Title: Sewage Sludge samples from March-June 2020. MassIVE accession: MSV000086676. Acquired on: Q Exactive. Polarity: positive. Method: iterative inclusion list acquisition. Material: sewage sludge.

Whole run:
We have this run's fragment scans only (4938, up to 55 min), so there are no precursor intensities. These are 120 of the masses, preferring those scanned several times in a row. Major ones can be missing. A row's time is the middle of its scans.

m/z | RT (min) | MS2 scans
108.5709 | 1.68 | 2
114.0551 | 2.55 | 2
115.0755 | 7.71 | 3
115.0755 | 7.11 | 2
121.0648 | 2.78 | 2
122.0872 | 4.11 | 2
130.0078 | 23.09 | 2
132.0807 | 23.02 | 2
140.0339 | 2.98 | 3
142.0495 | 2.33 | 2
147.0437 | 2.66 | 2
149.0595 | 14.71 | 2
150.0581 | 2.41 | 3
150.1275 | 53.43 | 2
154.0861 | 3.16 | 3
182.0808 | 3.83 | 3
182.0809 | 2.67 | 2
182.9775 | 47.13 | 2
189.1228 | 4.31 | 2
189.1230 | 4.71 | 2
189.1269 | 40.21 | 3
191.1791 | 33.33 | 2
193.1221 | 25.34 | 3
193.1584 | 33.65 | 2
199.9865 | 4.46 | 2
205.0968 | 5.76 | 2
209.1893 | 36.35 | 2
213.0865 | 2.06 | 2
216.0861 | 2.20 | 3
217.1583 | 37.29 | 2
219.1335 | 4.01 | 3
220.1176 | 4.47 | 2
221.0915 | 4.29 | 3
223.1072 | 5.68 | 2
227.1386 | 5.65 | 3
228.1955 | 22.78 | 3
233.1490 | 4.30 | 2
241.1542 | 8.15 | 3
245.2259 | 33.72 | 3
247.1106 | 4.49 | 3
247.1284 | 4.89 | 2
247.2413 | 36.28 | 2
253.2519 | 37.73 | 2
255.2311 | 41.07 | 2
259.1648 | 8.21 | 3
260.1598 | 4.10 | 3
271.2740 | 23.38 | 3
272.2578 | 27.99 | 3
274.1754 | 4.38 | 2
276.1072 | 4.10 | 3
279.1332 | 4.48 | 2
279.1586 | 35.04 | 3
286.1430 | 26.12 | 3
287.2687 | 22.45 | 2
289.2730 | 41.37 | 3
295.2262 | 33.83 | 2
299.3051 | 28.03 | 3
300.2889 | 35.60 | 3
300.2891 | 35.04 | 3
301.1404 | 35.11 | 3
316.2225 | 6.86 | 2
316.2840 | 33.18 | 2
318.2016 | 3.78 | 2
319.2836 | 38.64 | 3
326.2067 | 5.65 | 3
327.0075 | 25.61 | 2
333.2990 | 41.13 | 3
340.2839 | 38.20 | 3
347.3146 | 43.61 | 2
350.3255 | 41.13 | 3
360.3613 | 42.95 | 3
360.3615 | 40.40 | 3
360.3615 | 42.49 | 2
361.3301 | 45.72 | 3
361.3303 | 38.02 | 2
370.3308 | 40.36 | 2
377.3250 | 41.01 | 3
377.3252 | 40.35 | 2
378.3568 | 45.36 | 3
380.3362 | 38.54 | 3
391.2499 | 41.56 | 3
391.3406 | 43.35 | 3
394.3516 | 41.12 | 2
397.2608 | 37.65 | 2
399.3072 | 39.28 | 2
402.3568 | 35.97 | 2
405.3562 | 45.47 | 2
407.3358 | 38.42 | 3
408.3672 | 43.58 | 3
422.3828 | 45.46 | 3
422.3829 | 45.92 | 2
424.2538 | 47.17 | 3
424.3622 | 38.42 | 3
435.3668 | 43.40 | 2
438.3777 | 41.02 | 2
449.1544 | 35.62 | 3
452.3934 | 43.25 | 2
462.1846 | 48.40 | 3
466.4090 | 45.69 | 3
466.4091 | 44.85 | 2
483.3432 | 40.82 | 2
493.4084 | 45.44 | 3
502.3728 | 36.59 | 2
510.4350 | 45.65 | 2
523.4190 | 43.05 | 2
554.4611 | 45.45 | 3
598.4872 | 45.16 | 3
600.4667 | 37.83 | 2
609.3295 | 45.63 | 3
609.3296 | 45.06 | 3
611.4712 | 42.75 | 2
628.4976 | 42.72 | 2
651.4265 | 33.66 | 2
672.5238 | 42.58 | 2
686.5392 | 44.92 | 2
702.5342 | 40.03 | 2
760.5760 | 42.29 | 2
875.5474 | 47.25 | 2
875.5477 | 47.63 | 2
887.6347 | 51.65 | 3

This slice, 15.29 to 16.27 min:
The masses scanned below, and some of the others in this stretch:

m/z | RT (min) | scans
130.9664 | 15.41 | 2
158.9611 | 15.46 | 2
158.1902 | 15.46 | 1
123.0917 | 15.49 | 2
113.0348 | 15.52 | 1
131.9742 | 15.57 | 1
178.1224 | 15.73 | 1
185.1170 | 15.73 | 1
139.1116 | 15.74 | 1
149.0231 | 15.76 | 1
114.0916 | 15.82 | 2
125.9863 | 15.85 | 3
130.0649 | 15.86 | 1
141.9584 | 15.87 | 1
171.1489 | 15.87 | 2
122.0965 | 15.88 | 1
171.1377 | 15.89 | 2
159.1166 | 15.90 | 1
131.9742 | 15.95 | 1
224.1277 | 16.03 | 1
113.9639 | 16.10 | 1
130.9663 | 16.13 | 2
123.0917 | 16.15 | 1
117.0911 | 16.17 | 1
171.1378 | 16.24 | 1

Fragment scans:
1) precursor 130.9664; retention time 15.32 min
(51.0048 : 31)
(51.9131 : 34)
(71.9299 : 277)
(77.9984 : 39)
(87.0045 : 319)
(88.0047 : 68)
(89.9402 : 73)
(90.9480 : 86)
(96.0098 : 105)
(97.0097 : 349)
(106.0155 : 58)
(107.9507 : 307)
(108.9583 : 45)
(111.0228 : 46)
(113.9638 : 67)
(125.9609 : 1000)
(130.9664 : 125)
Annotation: Likely inorganic or metal-containing ion. (p = 0.80)

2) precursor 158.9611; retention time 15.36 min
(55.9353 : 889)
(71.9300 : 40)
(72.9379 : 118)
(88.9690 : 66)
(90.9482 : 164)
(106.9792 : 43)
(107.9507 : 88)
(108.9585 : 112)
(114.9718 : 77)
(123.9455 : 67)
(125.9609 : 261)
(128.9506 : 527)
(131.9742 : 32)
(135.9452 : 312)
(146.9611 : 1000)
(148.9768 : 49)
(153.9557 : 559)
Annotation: Likely inorganic or metal-containing ion. (p = 0.80)

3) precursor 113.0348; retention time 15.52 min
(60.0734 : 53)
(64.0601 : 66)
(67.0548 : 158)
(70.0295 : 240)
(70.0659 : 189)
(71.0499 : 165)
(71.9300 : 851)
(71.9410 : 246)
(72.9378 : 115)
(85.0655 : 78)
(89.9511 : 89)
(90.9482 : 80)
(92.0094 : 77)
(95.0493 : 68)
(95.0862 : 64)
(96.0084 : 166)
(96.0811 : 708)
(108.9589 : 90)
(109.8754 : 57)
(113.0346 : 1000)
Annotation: Ion formula probably C4H5N2O2+. Much of the strong signal is not assigned to this ion.

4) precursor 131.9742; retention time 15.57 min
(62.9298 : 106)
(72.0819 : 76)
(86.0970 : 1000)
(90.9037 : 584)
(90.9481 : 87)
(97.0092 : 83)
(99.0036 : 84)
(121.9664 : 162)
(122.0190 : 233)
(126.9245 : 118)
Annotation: Likely inorganic or metal-containing ion. This scan alone may not settle the call. (p = 0.68)

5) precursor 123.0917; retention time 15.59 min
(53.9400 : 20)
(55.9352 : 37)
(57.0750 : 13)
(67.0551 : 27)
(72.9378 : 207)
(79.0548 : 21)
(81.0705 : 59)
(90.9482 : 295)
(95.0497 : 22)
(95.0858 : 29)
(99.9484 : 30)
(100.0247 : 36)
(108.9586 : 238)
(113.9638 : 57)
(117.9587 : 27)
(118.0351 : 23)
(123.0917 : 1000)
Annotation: Ion formula probably C7H11N2+. This spectrum alone may not be enough to confirm it.

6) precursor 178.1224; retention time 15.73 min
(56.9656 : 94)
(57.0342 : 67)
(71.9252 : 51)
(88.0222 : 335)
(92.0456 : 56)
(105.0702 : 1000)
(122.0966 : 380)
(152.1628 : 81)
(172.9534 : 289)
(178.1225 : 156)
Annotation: [M+H]+ of C11H15NO; best candidate, uncertain: N-Phenethylpropionamide, CCC(=O)NCCc1ccccc1. This scan alone may not settle the call. (p = 0.52).
Fragment ions: 57.0342 = C3H5O+ | 105.0702 = C8H9+ | 122.0966 = C8H12N+ | 178.1225 = precursor
Ranked candidates for C11H15NO [M+H]+: N-Phenethylpropionamide, CCC(=O)NCCc1ccccc1, p=0.52 | other, p=0.48

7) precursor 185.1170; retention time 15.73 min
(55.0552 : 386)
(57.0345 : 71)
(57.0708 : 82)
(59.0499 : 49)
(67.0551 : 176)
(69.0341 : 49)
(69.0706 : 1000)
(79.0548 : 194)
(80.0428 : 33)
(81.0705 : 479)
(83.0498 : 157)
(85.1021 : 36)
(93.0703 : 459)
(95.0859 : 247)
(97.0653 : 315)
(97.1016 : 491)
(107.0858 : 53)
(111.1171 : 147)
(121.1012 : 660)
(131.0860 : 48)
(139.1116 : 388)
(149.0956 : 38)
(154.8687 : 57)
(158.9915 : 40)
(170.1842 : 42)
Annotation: Likely formula C10H16O3 ([M+H]+, ion C10H17O3+). (p = 0.80).
Fragment ions: 55.0552 = C4H7+ | 57.0345 = C3H5O+ | 57.0708 = C4H9+ | 59.0499 = C3H7O+ | 67.0551 = C5H7+ | 69.0341 = C4H5O+ | 69.0706 = C5H9+ | 79.0548 = C6H7+ | 81.0705 = C6H9+ | 83.0498 = C5H7O+ | 93.0703 = C7H9+ | 95.0859 = C7H11+ | 97.0653 = C6H9O+ | 97.1016 = C7H13+ | 107.0858 = C8H11+ | 111.1171 = C8H15+ | 121.1012 = C9H13+ | 131.0860 = C10H11+ | 139.1116 = C9H15O+
Ranked candidates: Sebacic acid, O=C(O)CCCCCCCCC(=O)O as [M+H-H2O]+, p=0.18 | oxacycloundecane-2,11-dione, O=C1CCCCCCCCC(=O)O1 as [M+H]+, p=0.03 | other, p=0.79

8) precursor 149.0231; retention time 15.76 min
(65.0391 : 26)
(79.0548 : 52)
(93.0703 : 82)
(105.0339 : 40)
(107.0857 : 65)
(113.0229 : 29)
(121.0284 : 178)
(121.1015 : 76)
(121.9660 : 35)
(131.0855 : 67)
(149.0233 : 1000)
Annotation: The ion is C8H5O3+.

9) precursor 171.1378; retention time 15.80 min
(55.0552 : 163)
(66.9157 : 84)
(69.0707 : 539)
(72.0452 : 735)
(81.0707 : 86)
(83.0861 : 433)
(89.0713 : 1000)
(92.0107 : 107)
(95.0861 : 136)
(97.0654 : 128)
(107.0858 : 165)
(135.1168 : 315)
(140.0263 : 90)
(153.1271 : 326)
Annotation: Likely formula C10H18O2 ([M+H]+, ion C10H19O2+). (p = 0.98).
Fragment ions: 55.0552 = C4H7+ | 69.0707 = C5H9+ | 81.0707 = C6H9+ | 83.0861 = C6H11+ | 95.0861 = C7H11+ | 97.0654 = C6H9O+ | 107.0858 = C8H11+ | 135.1168 = C10H15+ | 153.1271 = C10H17O+
Ranked candidates for C10H18O2 [M+H]+: 3-hexenyl butyrate, CCC=CCCOC(=O)CCC, p=0.24 | delta-Decalactone, CCCCCC1CCCC(=O)O1, p=0.10 | Citronellic acid, CC(C)=CCCC(C)CC(=O)O, p=0.06 | 3Z-Hexenyl isobutyrate, CCC=CCCOC(=O)C(C)C, p=0.04 | other, p=0.56

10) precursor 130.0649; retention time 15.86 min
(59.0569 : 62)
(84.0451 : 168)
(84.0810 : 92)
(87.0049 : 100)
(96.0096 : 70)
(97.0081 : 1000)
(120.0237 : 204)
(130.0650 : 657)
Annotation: The ion is C9H8N+. This scan alone may not settle the call. Much of the strong signal is not assigned to this ion.

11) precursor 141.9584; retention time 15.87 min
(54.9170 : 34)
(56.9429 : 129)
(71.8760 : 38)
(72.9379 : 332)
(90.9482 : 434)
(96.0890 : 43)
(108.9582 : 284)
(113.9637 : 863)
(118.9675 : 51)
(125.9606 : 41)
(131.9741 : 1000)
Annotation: Likely inorganic or metal-containing ion. (p = 0.80)

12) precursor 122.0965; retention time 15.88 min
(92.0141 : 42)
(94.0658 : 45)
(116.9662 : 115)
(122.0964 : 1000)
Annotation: Likely inorganic or metal-containing ion. This scan alone may not settle the call. (p = 0.78)

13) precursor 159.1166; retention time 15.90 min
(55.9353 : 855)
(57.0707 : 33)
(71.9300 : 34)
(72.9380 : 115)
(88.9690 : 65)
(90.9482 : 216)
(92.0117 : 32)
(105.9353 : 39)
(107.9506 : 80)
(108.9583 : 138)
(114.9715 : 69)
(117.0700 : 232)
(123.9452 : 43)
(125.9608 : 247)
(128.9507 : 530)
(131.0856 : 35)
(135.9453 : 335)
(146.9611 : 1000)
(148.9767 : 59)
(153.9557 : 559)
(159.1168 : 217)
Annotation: Likely inorganic or metal-containing ion. (p = 0.80)

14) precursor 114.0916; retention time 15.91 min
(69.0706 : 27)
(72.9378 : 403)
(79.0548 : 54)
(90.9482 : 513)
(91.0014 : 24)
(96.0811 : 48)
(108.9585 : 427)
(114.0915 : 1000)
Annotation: Ion formula probably C6H12NO+. Much of the strong signal is not assigned to this ion.

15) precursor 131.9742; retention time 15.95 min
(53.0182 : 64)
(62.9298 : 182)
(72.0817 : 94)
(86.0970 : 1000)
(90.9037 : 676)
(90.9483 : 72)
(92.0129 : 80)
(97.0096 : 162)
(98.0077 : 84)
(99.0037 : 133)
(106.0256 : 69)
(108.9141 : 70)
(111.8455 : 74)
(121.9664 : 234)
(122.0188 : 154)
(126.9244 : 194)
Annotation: Likely inorganic or metal-containing ion. This scan alone may not settle the call. (p = 0.76)

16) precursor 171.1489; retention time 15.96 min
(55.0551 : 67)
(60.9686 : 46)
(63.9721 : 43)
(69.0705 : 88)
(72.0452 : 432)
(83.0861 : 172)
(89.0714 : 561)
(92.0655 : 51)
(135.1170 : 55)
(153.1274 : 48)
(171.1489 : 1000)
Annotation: Likely formula C9H18N2O ([M+H]+, ion C9H19N2O+). (p = 0.88).
Fragment ions: 55.0551 = C4H7+ | 69.0705 = C5H9+ | 72.0452 = C3H6NO+ | 83.0861 = C6H11+ | 89.0714 = C3H9N2O+ | 171.1489 = precursor
Ranked candidates for C9H18N2O [M+H]+: 3-Cyclohexyl-1,1-dimethylurea, CN(C)C(=O)NC1CCCCC1, p=0.27 | other, p=0.73

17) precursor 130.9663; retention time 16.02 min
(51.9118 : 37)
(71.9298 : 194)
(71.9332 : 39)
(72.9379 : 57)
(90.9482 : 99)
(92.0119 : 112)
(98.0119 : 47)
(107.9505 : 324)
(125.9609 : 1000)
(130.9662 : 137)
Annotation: Likely inorganic or metal-containing ion. (p = 0.80)

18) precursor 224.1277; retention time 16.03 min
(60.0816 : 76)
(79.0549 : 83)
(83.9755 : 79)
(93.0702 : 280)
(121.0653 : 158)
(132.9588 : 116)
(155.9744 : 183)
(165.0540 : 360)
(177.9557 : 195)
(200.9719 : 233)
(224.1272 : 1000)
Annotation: Ion formula probably C12H18NO3+.

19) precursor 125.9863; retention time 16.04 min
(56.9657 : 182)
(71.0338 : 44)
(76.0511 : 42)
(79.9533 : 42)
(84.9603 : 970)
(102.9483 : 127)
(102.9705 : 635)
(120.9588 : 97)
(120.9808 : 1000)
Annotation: Likely inorganic or metal-containing ion. (p = 0.80)

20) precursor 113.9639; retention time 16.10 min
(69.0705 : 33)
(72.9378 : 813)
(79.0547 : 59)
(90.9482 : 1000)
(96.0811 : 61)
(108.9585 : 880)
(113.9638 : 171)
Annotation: Reads as iron adduct ion (FeC2H4NO+). (p = 0.97)

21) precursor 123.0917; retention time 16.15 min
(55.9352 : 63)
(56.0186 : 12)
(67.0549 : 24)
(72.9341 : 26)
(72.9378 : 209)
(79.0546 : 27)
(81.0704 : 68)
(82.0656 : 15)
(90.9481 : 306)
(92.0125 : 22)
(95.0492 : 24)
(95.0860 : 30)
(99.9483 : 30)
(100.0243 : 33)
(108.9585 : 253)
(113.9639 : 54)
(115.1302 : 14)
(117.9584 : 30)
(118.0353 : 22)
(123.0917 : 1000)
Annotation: Ion formula probably C7H11N2+. This spectrum alone may not be enough to confirm it.

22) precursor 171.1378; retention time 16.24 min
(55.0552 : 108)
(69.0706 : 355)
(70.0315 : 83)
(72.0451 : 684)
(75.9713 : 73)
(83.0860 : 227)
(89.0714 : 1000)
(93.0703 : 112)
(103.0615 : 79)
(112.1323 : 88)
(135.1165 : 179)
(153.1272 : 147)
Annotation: Likely formula C10H18O2 ([M+H]+, ion C10H19O2+).

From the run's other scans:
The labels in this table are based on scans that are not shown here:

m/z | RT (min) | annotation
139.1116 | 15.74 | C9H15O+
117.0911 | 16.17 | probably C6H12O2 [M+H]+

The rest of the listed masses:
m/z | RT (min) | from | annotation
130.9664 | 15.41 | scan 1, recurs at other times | probably an inorganic or metal-containing ion (perhaps background, or a peak's tail)
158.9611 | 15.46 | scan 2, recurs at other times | probably an inorganic or metal-containing ion (perhaps background, or a peak's tail)
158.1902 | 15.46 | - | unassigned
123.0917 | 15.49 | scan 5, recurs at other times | tentatively C7H11N2+ (perhaps background, or a peak's tail)
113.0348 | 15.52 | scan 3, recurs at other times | tentatively C4H5N2O2+ (the spectrum may be mixed) (perhaps background, or a peak's tail)
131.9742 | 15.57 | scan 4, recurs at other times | probably an inorganic or metal-containing ion (perhaps background, or a peak's tail)
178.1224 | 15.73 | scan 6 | tentatively N-Phenethylpropionamide, C11H15NO [M+H]+
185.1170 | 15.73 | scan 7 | probably C10H16O3 [M+H]+
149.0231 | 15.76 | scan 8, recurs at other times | probably C8H5O3+ (perhaps background, or a peak's tail)
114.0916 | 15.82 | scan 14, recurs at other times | tentatively C6H12NO+ (the spectrum may be mixed) (perhaps background, or a peak's tail)
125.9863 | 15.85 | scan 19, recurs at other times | probably an inorganic or metal-containing ion (perhaps background, or a peak's tail)
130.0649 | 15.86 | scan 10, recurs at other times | probably C9H8N+ (the spectrum may be mixed) (perhaps background, or a peak's tail)
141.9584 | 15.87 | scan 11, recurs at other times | probably an inorganic or metal-containing ion (perhaps background, or a peak's tail)
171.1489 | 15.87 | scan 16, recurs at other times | probably C9H18N2O [M+H]+ (perhaps background, or a peak's tail)
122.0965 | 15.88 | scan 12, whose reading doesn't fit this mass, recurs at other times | unassigned (perhaps background, or a peak's tail)
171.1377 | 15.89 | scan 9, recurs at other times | probably C10H18O2 [M+H]+ (perhaps background, or a peak's tail)
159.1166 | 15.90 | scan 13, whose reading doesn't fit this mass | unassigned
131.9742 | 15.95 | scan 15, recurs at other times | probably an inorganic or metal-containing ion (perhaps background, or a peak's tail)
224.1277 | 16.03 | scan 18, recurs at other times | tentatively C12H18NO3+ (perhaps background, or a peak's tail)
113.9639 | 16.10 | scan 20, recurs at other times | probably an iron adduct ion (perhaps background, or a peak's tail)
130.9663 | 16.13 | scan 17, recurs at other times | probably an inorganic or metal-containing ion (perhaps background, or a peak's tail)
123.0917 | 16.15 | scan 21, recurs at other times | tentatively C7H11N2+ (perhaps background, or a peak's tail)
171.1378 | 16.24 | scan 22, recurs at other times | probably C10H18O2 [M+H]+ (perhaps background, or a peak's tail)